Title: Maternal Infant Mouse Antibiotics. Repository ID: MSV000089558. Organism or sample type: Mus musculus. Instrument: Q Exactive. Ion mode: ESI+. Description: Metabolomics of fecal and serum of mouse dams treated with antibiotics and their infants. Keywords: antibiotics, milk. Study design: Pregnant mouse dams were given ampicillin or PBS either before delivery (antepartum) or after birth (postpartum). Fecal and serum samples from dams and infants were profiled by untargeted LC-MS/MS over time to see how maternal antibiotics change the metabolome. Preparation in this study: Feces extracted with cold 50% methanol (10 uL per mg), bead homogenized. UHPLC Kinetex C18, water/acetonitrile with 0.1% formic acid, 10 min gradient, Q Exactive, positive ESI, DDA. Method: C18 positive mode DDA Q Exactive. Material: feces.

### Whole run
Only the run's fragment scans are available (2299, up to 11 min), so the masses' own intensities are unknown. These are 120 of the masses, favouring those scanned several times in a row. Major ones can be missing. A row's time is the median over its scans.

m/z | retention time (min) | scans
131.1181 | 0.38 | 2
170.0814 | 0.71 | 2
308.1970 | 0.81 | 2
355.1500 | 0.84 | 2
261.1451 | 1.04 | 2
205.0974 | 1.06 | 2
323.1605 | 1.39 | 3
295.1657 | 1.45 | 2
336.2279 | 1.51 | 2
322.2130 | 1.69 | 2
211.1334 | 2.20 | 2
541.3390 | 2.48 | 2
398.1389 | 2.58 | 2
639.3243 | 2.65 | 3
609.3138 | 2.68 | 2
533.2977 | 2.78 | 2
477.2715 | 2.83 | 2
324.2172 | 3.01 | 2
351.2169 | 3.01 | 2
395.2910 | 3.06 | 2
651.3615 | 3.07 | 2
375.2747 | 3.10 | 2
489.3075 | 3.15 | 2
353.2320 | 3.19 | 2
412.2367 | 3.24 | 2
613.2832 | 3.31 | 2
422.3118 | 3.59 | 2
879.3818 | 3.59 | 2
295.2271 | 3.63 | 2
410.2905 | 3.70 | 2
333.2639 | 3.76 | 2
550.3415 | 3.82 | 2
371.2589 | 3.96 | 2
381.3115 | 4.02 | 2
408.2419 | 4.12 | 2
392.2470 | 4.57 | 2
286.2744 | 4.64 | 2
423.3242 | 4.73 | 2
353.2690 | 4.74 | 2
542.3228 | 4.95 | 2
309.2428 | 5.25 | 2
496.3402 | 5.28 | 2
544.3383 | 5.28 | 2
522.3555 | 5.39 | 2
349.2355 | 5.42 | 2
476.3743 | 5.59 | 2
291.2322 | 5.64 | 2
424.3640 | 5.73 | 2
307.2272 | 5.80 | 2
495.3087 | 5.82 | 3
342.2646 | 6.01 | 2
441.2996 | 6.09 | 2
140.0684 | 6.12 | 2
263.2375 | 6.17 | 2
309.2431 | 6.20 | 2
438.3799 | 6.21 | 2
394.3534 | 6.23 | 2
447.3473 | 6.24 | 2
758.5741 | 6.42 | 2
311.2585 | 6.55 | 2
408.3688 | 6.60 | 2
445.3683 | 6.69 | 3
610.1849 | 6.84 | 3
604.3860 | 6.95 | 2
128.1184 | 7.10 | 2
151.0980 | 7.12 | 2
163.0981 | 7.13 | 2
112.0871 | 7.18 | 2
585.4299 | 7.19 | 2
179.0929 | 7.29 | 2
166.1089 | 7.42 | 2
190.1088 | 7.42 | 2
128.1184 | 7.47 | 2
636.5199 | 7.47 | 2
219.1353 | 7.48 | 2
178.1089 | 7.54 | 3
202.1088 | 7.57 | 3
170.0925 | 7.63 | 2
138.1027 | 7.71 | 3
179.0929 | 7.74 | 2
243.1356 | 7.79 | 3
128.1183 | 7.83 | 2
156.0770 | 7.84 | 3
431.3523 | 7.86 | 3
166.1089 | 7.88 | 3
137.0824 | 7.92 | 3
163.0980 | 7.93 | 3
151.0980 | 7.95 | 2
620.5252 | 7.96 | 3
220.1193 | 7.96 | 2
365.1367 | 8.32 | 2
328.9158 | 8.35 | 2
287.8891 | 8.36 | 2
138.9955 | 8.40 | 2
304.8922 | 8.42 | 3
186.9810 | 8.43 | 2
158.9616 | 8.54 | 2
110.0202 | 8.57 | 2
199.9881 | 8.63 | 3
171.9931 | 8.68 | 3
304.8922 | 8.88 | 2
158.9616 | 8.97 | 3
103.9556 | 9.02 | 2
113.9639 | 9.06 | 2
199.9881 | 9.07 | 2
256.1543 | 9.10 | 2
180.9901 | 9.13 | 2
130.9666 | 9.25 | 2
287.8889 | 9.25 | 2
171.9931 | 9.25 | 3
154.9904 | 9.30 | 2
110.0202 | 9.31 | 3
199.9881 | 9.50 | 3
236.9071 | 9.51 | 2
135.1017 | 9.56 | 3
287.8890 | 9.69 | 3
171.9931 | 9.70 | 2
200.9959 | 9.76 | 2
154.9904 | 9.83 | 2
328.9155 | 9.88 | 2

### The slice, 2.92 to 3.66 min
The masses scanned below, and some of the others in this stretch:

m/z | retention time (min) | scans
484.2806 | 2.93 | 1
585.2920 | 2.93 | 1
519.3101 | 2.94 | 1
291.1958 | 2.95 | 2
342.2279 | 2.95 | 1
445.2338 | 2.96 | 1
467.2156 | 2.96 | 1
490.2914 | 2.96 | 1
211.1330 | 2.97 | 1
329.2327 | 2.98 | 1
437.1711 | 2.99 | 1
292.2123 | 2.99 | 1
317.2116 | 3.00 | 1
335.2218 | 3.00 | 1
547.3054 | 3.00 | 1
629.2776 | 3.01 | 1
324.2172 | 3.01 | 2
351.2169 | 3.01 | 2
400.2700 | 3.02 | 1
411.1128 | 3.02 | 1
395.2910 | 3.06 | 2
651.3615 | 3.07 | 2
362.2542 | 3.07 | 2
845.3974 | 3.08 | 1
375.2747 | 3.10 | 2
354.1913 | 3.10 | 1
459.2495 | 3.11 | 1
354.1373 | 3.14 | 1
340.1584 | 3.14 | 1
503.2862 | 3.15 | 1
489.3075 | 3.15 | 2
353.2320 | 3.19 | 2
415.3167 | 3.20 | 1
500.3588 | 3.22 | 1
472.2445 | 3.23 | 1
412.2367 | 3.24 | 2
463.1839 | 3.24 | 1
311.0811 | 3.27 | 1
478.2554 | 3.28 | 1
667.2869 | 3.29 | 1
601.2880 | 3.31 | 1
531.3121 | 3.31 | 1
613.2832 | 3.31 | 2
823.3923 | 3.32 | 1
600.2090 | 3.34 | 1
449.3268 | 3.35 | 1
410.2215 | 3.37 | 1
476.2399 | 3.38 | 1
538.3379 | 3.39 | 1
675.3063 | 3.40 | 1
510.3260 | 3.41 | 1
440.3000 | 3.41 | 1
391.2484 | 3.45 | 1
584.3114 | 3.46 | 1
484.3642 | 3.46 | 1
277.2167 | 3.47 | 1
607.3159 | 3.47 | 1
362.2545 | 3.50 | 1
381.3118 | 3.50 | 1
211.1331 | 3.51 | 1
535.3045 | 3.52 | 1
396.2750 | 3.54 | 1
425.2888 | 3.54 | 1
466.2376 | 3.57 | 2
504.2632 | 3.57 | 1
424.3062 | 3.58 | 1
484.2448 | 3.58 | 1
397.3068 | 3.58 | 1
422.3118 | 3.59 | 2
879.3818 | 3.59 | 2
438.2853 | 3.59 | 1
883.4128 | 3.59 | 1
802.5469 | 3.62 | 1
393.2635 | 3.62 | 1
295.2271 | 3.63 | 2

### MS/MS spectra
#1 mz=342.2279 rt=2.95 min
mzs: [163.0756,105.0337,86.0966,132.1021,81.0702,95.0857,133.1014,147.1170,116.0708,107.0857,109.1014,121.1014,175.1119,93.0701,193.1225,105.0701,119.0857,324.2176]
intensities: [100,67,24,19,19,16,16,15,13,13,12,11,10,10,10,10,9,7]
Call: Likely formula C18H31NO5 ([M+H]+, ion C18H32NO5+).
Annotated peaks:
  81.0702 = C6H9+
  86.0966 = C5H12N+
  93.0701 = C7H9+
  95.0857 = C7H11+
  105.0337 = C7H5O+
  105.0701 = C8H9+
  107.0857 = C8H11+
  109.1014 = C8H13+
  116.0708 = C5H10NO2+
  119.0857 = C9H11+
  132.1021 = C6H14NO2+
  133.1014 = C10H13+
  147.1170 = C11H15+
  163.0756 = C10H11O2+
  175.1119 = C12H15O+
  193.1225 = C12H17O2+
  324.2176 = C18H30NO4+ (H2O lost)

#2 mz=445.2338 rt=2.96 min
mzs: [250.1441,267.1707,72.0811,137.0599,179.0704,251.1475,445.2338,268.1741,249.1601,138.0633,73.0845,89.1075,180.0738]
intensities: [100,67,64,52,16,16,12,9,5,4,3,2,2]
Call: Tentatively JBIR-94, COc1cc(CCC(=O)NCCCCNC(=O)CCc2ccc(O)c(OC)c2)ccc1O (C24H32N2O6, [M+H]+).
Annotated peaks:
  72.0811 = C4H10N+
  137.0599 = C8H9O2+
  179.0704 = C10H11O3+
  249.1601 = C14H21N2O2+
  250.1441 = C14H20NO3+
  267.1707 = C14H23N2O3+
  445.2338 = C24H33N2O6+ (precursor)
Candidates for C24H32N2O6 [M+H]+, with the chance of each:
  JBIR-94, COc1cc(CCC(=O)NCCCCNC(=O)CCc2ccc(O)c(OC)c2)ccc1O, p=0.70
  other, p=0.30

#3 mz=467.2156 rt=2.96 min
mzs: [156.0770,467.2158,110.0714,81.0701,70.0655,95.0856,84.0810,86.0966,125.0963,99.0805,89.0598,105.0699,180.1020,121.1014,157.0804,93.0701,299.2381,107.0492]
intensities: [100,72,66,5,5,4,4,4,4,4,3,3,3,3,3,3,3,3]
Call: Elutes with scan 2, and the two masses fit one molecule, C24H32N2O6, as [M+H]+ there and [M+Na]+ here. That would make the ion C24H32N2NaO6+.

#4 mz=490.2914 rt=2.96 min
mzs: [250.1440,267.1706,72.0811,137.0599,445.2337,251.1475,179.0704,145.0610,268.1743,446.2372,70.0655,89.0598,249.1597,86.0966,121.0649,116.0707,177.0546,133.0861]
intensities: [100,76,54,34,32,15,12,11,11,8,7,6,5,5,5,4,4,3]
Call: Tentative composition C26H40N3O6+.
Annotated peaks:
  70.0655 = C4H8N+
  72.0811 = C4H10N+
  86.0966 = C5H12N+
  116.0707 = C5H10NO2+
  121.0649 = C8H9O+
  137.0599 = C8H9O2+
  145.0610 = C5H9N2O3+
  177.0546 = C10H9O3+
  179.0704 = C10H11O3+
  249.1597 = C14H21N2O2+
  250.1440 = C14H20NO3+
  267.1706 = C14H23N2O3+
  445.2337 = C24H33N2O6+ (C2H7N lost)

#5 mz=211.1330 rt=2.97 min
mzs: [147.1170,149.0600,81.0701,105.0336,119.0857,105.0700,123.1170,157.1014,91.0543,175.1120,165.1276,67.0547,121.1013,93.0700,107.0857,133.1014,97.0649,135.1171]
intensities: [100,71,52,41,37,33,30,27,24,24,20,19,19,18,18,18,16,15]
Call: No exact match. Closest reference: FA 12:2;O2 ([M+H]+ 229.1434), shifted by -18.0106 (-H2O). Ion formula C12H19O3+. The formula is firmer than the structure.
Annotated peaks:
  67.0547 = C5H7+
  81.0701 = C6H9+
  91.0543 = C7H7+
  93.0700 = C7H9+
  97.0649 = C6H9O+
  105.0700 = C8H9+
  107.0857 = C8H11+
  119.0857 = C9H11+ (C3H8O3 lost)
  123.1170 = C9H15+ (C3H4O3 lost)
  133.1014 = C10H13+ (C2H6O3 lost)
  147.1170 = C11H15+ (CH2O2 + H2O lost)
  157.1014 = C12H13+ (3 H2O lost)
  165.1276 = C11H17O+ (CH2O2 lost)
  175.1120 = C12H15O+ (2 H2O lost)

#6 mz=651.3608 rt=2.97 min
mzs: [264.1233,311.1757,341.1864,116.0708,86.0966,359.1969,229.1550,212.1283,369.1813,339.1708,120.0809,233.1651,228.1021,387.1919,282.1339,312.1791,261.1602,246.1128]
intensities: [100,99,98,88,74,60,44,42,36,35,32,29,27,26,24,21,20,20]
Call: Tentative composition C32H51N4O10+.
Annotated peaks:
  86.0966 = C5H12N+
  116.0708 = C5H10NO2+
  120.0809 = C8H10N+
  212.1283 = C11H18NO3+
  228.1021 = C14H14NO2+
  229.1550 = C11H21N2O3+
  233.1651 = C14H21N2O+
  246.1128 = C14H16NO3+
  261.1602 = C15H21N2O2+
  264.1233 = C14H18NO4+
  282.1339 = C14H20NO5+
  311.1757 = C19H23N2O2+
  339.1708 = C20H23N2O3+
  341.1864 = C20H25N2O3+
  359.1969 = C20H27N2O4+
  369.1813 = C21H25N2O4+
  387.1919 = C21H27N2O5+

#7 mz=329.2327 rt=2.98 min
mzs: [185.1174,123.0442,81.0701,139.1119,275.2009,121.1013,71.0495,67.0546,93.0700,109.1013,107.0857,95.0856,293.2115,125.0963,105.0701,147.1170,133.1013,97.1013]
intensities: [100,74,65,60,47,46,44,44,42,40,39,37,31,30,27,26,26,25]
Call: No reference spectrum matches. Formula: undetermined. Losses from the precursor: 2 H2O to 293.2115, 3 H2O to 275.2009. Fragments with one fitting formula: 139.1119 C9H15O+, 125.0963 C8H13O+, 123.0442 C7H7O2+, 109.1013 C8H13+, 107.0857 C8H11+, 105.0701 C8H9+, 97.1013 C7H13+, 95.0856 C7H11+, 93.0700 C7H9+, 81.0701 C6H9+, 71.0495 C4H7O+, 67.0546 C5H7+.

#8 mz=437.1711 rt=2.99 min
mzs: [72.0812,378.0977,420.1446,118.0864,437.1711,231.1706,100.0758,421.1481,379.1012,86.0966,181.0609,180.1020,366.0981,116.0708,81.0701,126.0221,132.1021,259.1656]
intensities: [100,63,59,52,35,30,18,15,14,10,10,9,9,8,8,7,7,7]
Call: Tentative composition C24H25N2O6+. A better scan would help confirm this.
Annotated peaks:
  72.0812 = C4H10N+
  81.0701 = C6H9+
  86.0966 = C5H12N+
  100.0758 = C5H10NO+
  116.0708 = C5H10NO2+
  118.0864 = C5H12NO2+
  132.1021 = C6H14NO2+
  180.1020 = C10H14NO2+
  181.0609 = C8H9N2O3+
  366.0981 = C20H16NO6+ (C4H9N lost)
  378.0977 = C21H16NO6+ (C3H9N lost)
  420.1446 = C24H22NO6+ (NH3 lost)
  437.1711 = C24H25N2O6+ (precursor)

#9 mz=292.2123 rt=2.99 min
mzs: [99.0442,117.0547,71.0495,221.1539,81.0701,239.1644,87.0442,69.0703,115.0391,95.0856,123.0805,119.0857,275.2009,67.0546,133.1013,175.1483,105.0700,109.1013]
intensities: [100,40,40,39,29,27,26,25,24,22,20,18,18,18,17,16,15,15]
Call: Tentatively the lipid FA 14:1;O3 (C14H26O5, [M+NH4]+).
Annotated peaks:
  67.0546 = C5H7+
  69.0703 = C5H9+
  71.0495 = C4H7O+
  81.0701 = C6H9+
  87.0442 = C4H7O2+
  95.0856 = C7H11+
  99.0442 = C5H7O2+
  105.0700 = C8H9+
  109.1013 = C8H13+
  115.0391 = C5H7O3+
  117.0547 = C5H9O3+
  119.0857 = C9H11+
  123.0805 = C8H11O+
  133.1013 = C10H13+
  175.1483 = C13H19+
  221.1539 = C14H21O2+
  239.1644 = C14H23O3+ (2 H2O + NH3 lost)

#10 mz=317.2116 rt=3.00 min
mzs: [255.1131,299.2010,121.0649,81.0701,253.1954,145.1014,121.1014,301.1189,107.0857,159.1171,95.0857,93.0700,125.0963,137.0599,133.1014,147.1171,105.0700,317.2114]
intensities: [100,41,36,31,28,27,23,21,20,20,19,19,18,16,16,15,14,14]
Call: Likely formula C20H28O3 ([M+H]+, ion C20H29O3+).
Annotated peaks:
  81.0701 = C6H9+
  93.0700 = C7H9+
  95.0857 = C7H11+
  105.0700 = C8H9+
  107.0857 = C8H11+
  121.0649 = C8H9O+
  125.0963 = C8H13O+
  133.1014 = C10H13+
  137.0599 = C8H9O2+
  145.1014 = C11H13+
  147.1171 = C11H15+
  159.1171 = C12H15+
  253.1954 = C19H25+ (CH2O2 + H2O lost)
  299.2010 = C20H27O2+ (H2O lost)
  317.2114 = C20H29O3+ (precursor)

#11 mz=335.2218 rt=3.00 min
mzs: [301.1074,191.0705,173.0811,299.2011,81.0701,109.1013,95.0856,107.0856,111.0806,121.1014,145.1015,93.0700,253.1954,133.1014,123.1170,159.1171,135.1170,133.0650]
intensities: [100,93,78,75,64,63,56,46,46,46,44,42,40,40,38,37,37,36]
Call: Composition C20H31O4+; not identified further.
Annotated peaks:
  81.0701 = C6H9+
  93.0700 = C7H9+
  95.0856 = C7H11+
  107.0856 = C8H11+
  109.1013 = C8H13+
  111.0806 = C7H11O+
  123.1170 = C9H15+
  133.0650 = C9H9O+
  133.1014 = C10H13+
  135.1170 = C10H15+
  145.1015 = C11H13+
  159.1171 = C12H15+
  173.0811 = C8H13O4+
  191.0705 = C11H11O3+
  253.1954 = C19H25+
  299.2011 = C20H27O2+ (2 H2O lost)

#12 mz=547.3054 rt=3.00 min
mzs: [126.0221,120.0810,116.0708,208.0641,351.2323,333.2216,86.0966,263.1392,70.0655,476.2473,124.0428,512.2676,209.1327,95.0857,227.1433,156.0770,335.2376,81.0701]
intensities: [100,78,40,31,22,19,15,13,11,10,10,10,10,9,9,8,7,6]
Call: Tentative composition C26H47N2O8S+.
Annotated peaks:
  70.0655 = C4H8N+
  81.0701 = C6H9+
  86.0966 = C5H12N+
  95.0857 = C7H11+
  116.0708 = C5H10NO2+
  120.0810 = C8H10N+
  124.0428 = C3H10NO2S+
  126.0221 = C2H8NO3S+
  208.0641 = C7H14NO4S+
  227.1433 = C16H19O+
  263.1392 = C14H19N2O3+
  476.2473 = C26H38NO5S+
  512.2676 = C26H42NO7S+ (H2O + NH3 lost)
Candidates for C26H43NO8S [M+NH4]+, with the chance of each:
  CC(C=CC(=O)NCCS(=O)(=O)O)C1CCC2C3C(O)C(O)C4CC(O)CCC4(C)C3CC(O)C12C, p=0.14
  other, p=0.86

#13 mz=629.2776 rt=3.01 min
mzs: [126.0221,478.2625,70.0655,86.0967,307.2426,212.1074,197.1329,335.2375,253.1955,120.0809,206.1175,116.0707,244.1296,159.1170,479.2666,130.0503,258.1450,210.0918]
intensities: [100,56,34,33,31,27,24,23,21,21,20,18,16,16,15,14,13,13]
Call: Likely formula C26H45NO11S2 ([M+NH4]+, ion C26H49N2O11S2+). Likely class: Steroids and steroid derivatives.
Annotated peaks:
  70.0655 = C4H8N+
  86.0967 = C5H12N+
  116.0707 = C5H10NO2+
  120.0809 = C8H10N+
  126.0221 = C2H8NO3S+
  130.0503 = C5H8NO3+
  159.1170 = C12H15+
  197.1329 = C15H17+
  206.1175 = C12H16NO2+
  210.0918 = C14H12NO+
  212.1074 = C14H14NO+
  253.1955 = C19H25+
  258.1450 = C17H22S+•

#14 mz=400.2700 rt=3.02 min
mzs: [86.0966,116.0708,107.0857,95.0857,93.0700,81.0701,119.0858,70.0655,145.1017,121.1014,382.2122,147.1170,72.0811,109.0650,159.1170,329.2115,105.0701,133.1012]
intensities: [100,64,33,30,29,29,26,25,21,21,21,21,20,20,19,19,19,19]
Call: Tentative composition C21H38NO6+.
Annotated peaks:
  81.0701 = C6H9+
  93.0700 = C7H9+
  95.0857 = C7H11+
  105.0701 = C8H9+
  107.0857 = C8H11+
  109.0650 = C7H9O+
  119.0858 = C9H11+
  133.1012 = C10H13+
  145.1017 = C11H13+
  147.1170 = C11H15+
  159.1170 = C12H15+
  329.2115 = C21H29O3+

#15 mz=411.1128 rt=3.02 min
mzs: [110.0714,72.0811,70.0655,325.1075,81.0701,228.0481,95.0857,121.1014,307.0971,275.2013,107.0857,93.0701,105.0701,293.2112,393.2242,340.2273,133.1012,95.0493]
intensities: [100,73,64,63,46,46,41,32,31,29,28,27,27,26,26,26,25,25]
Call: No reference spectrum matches. Formula candidates: C20H19N4O4S+, score 0.18. Fragments with one fitting formula: 133.1012 C10H13+, 110.0714 C5H8N3+, 107.0857 C8H11+, 105.0701 C8H9+, 95.0857 C7H11+, 95.0493 C6H7O+, 93.0701 C7H9+, 81.0701 C6H9+, 72.0811 C4H10N+, 70.0655 C4H8N+.

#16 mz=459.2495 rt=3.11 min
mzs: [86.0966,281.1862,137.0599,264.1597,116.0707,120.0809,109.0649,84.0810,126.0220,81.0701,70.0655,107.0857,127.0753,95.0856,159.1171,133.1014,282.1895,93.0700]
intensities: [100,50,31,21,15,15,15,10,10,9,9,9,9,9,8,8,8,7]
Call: Likely formula C25H34N2O6 ([M+H]+, ion C25H35N2O6+). Likely class: Phenols.
Annotated peaks:
  70.0655 = C4H8N+
  81.0701 = C6H9+
  84.0810 = C5H10N+
  86.0966 = C5H12N+
  93.0700 = C7H9+
  95.0856 = C7H11+
  107.0857 = C8H11+
  109.0649 = C7H9O+
  116.0707 = C5H10NO2+
  120.0809 = C8H10N+
  127.0753 = C7H11O2+
  133.1014 = C10H13+
  137.0599 = C8H9O2+
  159.1171 = C12H15+
  264.1597 = C15H22NO3+
  281.1862 = C15H25N2O3+
Candidates for C25H34N2O6 [M+H]+, with the chance of each:
  COc1cc(CCC(=O)NCCCCCNC(=O)CCc2ccc(O)c(OC)c2)ccc1O (in silico), p=0.16
  COc1ccc(CCC(=O)NCCCCCNC(=O)CCc2ccc(OC)c(O)c2)cc1O (in silico), p=0.04
  other, p=0.80

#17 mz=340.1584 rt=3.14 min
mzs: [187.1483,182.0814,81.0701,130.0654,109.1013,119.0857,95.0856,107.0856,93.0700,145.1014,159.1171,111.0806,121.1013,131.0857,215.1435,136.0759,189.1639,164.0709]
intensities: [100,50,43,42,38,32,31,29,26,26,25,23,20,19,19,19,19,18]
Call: Composition C17H26NO4S+; not identified further.
Annotated peaks:
  81.0701 = C6H9+
  93.0700 = C7H9+
  95.0856 = C7H11+
  107.0856 = C8H11+
  109.1013 = C8H13+
  111.0806 = C7H11O+
  119.0857 = C9H11+
  130.0654 = C9H8N+
  131.0857 = C10H11+
  136.0759 = C8H10NO+
  145.1014 = C11H13+
  159.1171 = C12H15+
  164.0709 = C9H10NO2+
  182.0814 = C9H12NO3+
  187.1483 = C14H19+
  189.1639 = C14H21+
  215.1435 = C15H19O+

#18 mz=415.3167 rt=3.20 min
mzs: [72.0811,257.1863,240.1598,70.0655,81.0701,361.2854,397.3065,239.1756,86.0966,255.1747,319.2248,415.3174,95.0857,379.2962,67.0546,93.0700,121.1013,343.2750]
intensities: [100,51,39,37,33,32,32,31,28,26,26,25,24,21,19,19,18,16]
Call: Likely formula C22H42N2O5 ([M+H]+, ion C22H43N2O5+).
Annotated peaks:
  67.0546 = C5H7+
  70.0655 = C4H8N+
  72.0811 = C4H10N+
  81.0701 = C6H9+
  86.0966 = C5H12N+
  93.0700 = C7H9+
  95.0857 = C7H11+
  239.1756 = C13H23N2O2+
  240.1598 = C13H22NO3+
  257.1863 = C13H25N2O3+
  343.2750 = C22H35N2O+
  361.2854 = C22H37N2O2+ (3 H2O lost)
  379.2962 = C22H39N2O3+ (2 H2O lost)
  397.3065 = C22H41N2O4+ (H2O lost)
  415.3174 = C22H43N2O5+ (precursor)

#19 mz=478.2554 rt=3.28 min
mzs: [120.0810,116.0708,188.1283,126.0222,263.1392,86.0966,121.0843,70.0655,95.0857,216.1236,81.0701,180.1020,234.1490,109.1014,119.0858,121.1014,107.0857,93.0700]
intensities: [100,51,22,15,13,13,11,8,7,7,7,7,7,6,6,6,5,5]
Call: Likely formula C24H35N3O7 ([M+H]+, ion C24H36N3O7+). Likely class: Carboxylic acids and derivatives.
Annotated peaks:
  70.0655 = C4H8N+
  81.0701 = C6H9+
  86.0966 = C5H12N+
  93.0700 = C7H9+
  95.0857 = C7H11+
  107.0857 = C8H11+
  109.1014 = C8H13+
  116.0708 = C5H10NO2+
  119.0858 = C9H11+
  120.0810 = C8H10N+
  180.1020 = C10H14NO2+
  188.1283 = C9H18NO3+
  216.1236 = C10H18NO4+
  234.1490 = C14H20NO2+
  263.1392 = C14H19N2O3+

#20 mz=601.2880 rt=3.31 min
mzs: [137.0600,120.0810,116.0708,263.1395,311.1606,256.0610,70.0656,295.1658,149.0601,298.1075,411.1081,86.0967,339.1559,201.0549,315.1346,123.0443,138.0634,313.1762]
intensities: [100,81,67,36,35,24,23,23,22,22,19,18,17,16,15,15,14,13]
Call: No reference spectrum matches. Formula candidates: C30H41N4O9+, score 0.13. Fragments with one fitting formula: 137.0600 C8H9O2+, 123.0443 C7H7O2+, 120.0810 C8H10N+, 116.0708 C5H10NO2+, 86.0967 C5H12N+, 70.0656 C4H8N+.

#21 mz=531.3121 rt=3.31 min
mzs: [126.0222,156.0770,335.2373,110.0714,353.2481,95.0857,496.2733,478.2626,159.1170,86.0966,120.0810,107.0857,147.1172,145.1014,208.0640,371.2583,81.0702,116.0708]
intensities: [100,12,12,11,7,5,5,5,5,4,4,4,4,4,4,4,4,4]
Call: Level 3: related to the [M+NH4]+ ion of taurohyocholic acid, CC(CCC(=O)NCCS(=O)(=O)O)C1CCC2C3C(O)C(O)C4CC(O)CCC4(C)C3CCC12C, with -H2 (-2.0157 Da). Formula C26H43NO7S, [M+NH4]+. The scaffold is a hypothesis.
Annotated peaks:
  81.0702 = C6H9+
  95.0857 = C7H11+
  107.0857 = C8H11+
  126.0222 = C2H8NO3S+
  145.1014 = C11H13+
  147.1172 = C11H15+
  159.1170 = C12H15+
  208.0640 = C7H14NO4S+

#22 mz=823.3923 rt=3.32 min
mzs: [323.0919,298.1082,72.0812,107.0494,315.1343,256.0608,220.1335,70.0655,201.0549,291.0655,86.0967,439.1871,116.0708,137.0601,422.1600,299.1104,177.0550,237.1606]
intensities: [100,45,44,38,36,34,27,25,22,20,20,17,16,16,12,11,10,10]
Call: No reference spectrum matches. Formula: undetermined. Fragments with one fitting formula: 137.0601 C8H9O2+, 116.0708 C5H10NO2+, 107.0494 C7H7O+, 86.0967 C5H12N+, 72.0812 C4H10N+, 70.0655 C4H8N+.

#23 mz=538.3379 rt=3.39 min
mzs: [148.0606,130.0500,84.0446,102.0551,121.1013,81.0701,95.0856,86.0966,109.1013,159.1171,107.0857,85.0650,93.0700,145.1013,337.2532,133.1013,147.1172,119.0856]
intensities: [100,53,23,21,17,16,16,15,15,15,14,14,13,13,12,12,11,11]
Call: Likely formula C29H47NO8 ([M+H]+, ion C29H48NO8+). Likely class: Steroids and steroid derivatives.
Annotated peaks:
  81.0701 = C6H9+
  84.0446 = C4H6NO+
  85.0650 = C5H9O+
  86.0966 = C5H12N+
  93.0700 = C7H9+
  95.0856 = C7H11+
  102.0551 = C4H8NO2+
  107.0857 = C8H11+
  109.1013 = C8H13+
  119.0856 = C9H11+
  130.0500 = C5H8NO3+
  133.1013 = C10H13+
  145.1013 = C11H13+
  147.1172 = C11H15+
  148.0606 = C5H10NO4+
  159.1171 = C12H15+

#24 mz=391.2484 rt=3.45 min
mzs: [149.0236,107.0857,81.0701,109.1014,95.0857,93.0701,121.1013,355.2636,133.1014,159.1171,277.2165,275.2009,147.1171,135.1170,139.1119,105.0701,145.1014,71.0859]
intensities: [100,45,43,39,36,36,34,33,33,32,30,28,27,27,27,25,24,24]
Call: The ion is best explained as C23H35O5+.
Annotated peaks:
  71.0859 = C5H11+
  81.0701 = C6H9+
  93.0701 = C7H9+
  95.0857 = C7H11+
  105.0701 = C8H9+
  107.0857 = C8H11+
  109.1014 = C8H13+
  133.1014 = C10H13+
  135.1170 = C10H15+
  139.1119 = C9H15O+
  145.1014 = C11H13+
  147.1171 = C11H15+
  149.0236 = C8H5O3+
  159.1171 = C12H15+
  275.2009 = C18H27O2+
  277.2165 = C18H29O2+

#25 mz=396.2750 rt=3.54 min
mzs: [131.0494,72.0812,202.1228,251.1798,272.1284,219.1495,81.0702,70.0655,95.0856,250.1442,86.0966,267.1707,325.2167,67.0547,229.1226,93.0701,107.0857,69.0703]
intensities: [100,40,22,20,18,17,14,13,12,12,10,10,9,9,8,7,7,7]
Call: Composition C22H38NO5+; not identified further.
Annotated peaks:
  67.0547 = C5H7+
  69.0703 = C5H9+
  81.0702 = C6H9+
  93.0701 = C7H9+
  95.0856 = C7H11+
  107.0857 = C8H11+
  131.0494 = C9H7O+
  202.1228 = C13H16NO+
  250.1442 = C14H20NO3+
  251.1798 = C19H23+
  325.2167 = C22H29O2+

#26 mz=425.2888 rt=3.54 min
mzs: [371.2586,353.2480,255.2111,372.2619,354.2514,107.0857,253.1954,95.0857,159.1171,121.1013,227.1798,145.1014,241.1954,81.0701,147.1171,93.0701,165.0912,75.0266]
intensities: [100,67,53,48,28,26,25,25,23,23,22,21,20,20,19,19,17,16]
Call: Likely formula C24H40O6 ([M+H]+, ion C24H41O6+).
Annotated peaks:
  81.0701 = C6H9+
  93.0701 = C7H9+
  95.0857 = C7H11+
  107.0857 = C8H11+
  145.1014 = C11H13+
  147.1171 = C11H15+
  159.1171 = C12H15+
  165.0912 = C10H13O2+
  227.1798 = C17H23+
  353.2480 = C24H33O2+
  371.2586 = C24H35O3+ (3 H2O lost)

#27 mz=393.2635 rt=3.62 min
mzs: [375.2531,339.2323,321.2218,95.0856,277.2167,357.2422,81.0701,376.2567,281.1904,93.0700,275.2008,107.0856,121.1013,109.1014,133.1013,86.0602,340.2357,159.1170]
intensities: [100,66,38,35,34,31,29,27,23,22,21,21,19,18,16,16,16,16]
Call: Formula only (level 4): ion C23H37O5+; adduct uncertain.
Annotated peaks:
  81.0701 = C6H9+
  93.0700 = C7H9+
  95.0856 = C7H11+
  107.0856 = C8H11+
  109.1014 = C8H13+
  133.1013 = C10H13+
  159.1170 = C12H15+
  275.2008 = C18H27O2+
  277.2167 = C18H29O2+
  281.1904 = C20H25O+
  321.2218 = C23H29O+
  339.2323 = C23H31O2+ (3 H2O lost)
  357.2422 = C23H33O3+ (2 H2O lost)
  375.2531 = C23H35O4+ (H2O lost)

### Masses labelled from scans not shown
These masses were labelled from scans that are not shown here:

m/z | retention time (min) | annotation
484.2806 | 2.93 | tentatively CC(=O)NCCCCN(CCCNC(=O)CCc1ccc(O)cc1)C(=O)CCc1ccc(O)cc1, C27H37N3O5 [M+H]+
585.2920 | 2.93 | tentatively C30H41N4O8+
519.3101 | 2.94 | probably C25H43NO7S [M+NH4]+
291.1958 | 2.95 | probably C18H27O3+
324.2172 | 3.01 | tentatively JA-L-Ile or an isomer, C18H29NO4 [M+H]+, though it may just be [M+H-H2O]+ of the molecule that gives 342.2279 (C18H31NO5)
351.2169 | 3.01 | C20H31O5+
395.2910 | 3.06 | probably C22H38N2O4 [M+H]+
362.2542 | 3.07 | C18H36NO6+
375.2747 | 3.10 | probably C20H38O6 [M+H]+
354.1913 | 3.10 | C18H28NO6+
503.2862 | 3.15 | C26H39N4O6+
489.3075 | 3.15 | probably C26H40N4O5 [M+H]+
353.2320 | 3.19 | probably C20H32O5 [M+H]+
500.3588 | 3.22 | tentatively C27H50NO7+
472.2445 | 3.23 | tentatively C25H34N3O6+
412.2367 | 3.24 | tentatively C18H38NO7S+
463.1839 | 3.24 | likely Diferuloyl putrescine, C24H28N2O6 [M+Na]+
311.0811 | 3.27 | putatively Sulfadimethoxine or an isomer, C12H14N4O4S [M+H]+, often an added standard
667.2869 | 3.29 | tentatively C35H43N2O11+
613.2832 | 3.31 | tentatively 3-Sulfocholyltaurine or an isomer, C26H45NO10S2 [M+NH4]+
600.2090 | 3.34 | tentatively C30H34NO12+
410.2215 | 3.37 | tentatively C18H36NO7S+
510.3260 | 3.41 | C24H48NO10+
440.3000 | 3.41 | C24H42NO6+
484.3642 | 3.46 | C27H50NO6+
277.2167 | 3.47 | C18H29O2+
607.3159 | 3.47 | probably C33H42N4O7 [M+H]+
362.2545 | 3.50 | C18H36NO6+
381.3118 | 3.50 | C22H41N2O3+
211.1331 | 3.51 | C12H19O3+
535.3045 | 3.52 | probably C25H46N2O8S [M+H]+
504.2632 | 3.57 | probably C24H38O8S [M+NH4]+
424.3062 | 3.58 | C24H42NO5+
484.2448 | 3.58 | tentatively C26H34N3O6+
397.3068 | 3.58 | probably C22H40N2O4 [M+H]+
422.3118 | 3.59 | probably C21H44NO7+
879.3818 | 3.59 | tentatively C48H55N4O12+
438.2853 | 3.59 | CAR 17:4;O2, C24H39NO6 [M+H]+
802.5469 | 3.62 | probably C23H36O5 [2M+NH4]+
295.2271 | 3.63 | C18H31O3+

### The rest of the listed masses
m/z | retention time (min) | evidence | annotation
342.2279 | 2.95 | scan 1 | probably C18H31NO5 [M+H]+
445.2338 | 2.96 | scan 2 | tentatively JBIR-94, C24H32N2O6 [M+H]+
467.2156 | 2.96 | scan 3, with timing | probably [M+Na]+ of the molecule that gives 445.2338 (tentatively JBIR-94)
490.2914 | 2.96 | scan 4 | tentatively C26H40N3O6+
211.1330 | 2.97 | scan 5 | C12H19O3+
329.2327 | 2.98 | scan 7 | unassigned
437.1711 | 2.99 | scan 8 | tentatively C24H25N2O6+
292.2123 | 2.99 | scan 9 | tentatively FA 14:1;O3, C14H26O5 [M+NH4]+
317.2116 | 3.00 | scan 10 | probably C20H28O3 [M+H]+
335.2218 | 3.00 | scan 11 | C20H31O4+
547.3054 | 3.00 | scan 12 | tentatively C26H47N2O8S+
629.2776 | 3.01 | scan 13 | probably C26H45NO11S2 [M+NH4]+
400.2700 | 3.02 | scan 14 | tentatively C21H38NO6+
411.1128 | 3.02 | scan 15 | unassigned
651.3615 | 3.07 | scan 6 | tentatively C32H51N4O10+
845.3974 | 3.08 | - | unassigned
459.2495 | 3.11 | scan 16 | probably C25H34N2O6 [M+H]+
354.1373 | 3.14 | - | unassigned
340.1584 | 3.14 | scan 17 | C17H26NO4S+
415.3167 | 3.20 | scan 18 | probably C22H42N2O5 [M+H]+
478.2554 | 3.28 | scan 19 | probably C24H35N3O7 [M+H]+
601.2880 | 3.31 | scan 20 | unassigned
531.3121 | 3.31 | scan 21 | probably C26H43NO7S [M+NH4]+
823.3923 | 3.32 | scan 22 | unassigned
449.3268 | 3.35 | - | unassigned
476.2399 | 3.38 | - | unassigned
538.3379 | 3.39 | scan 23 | probably C29H47NO8 [M+H]+
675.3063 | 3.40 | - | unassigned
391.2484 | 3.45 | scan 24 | C23H35O5+
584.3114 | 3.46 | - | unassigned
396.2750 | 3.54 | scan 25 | C22H38NO5+
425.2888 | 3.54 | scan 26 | probably C24H40O6 [M+H]+
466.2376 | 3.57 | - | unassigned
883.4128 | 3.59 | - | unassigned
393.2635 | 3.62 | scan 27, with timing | probably [M+H]+ of the molecule that gives 802.5469 (C23H36O5)

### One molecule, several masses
- At 2.96 min, 2 masses probably come from one molecule, tentatively JBIR-94 (C24H32N2O6): 445.2338 [M+H]+ and 467.2156 [M+Na]+.
- At 3.62 min, 2 masses probably come from one molecule, C23H36O5: 802.5469 [2M+NH4]+ and 393.2635 [M+H]+.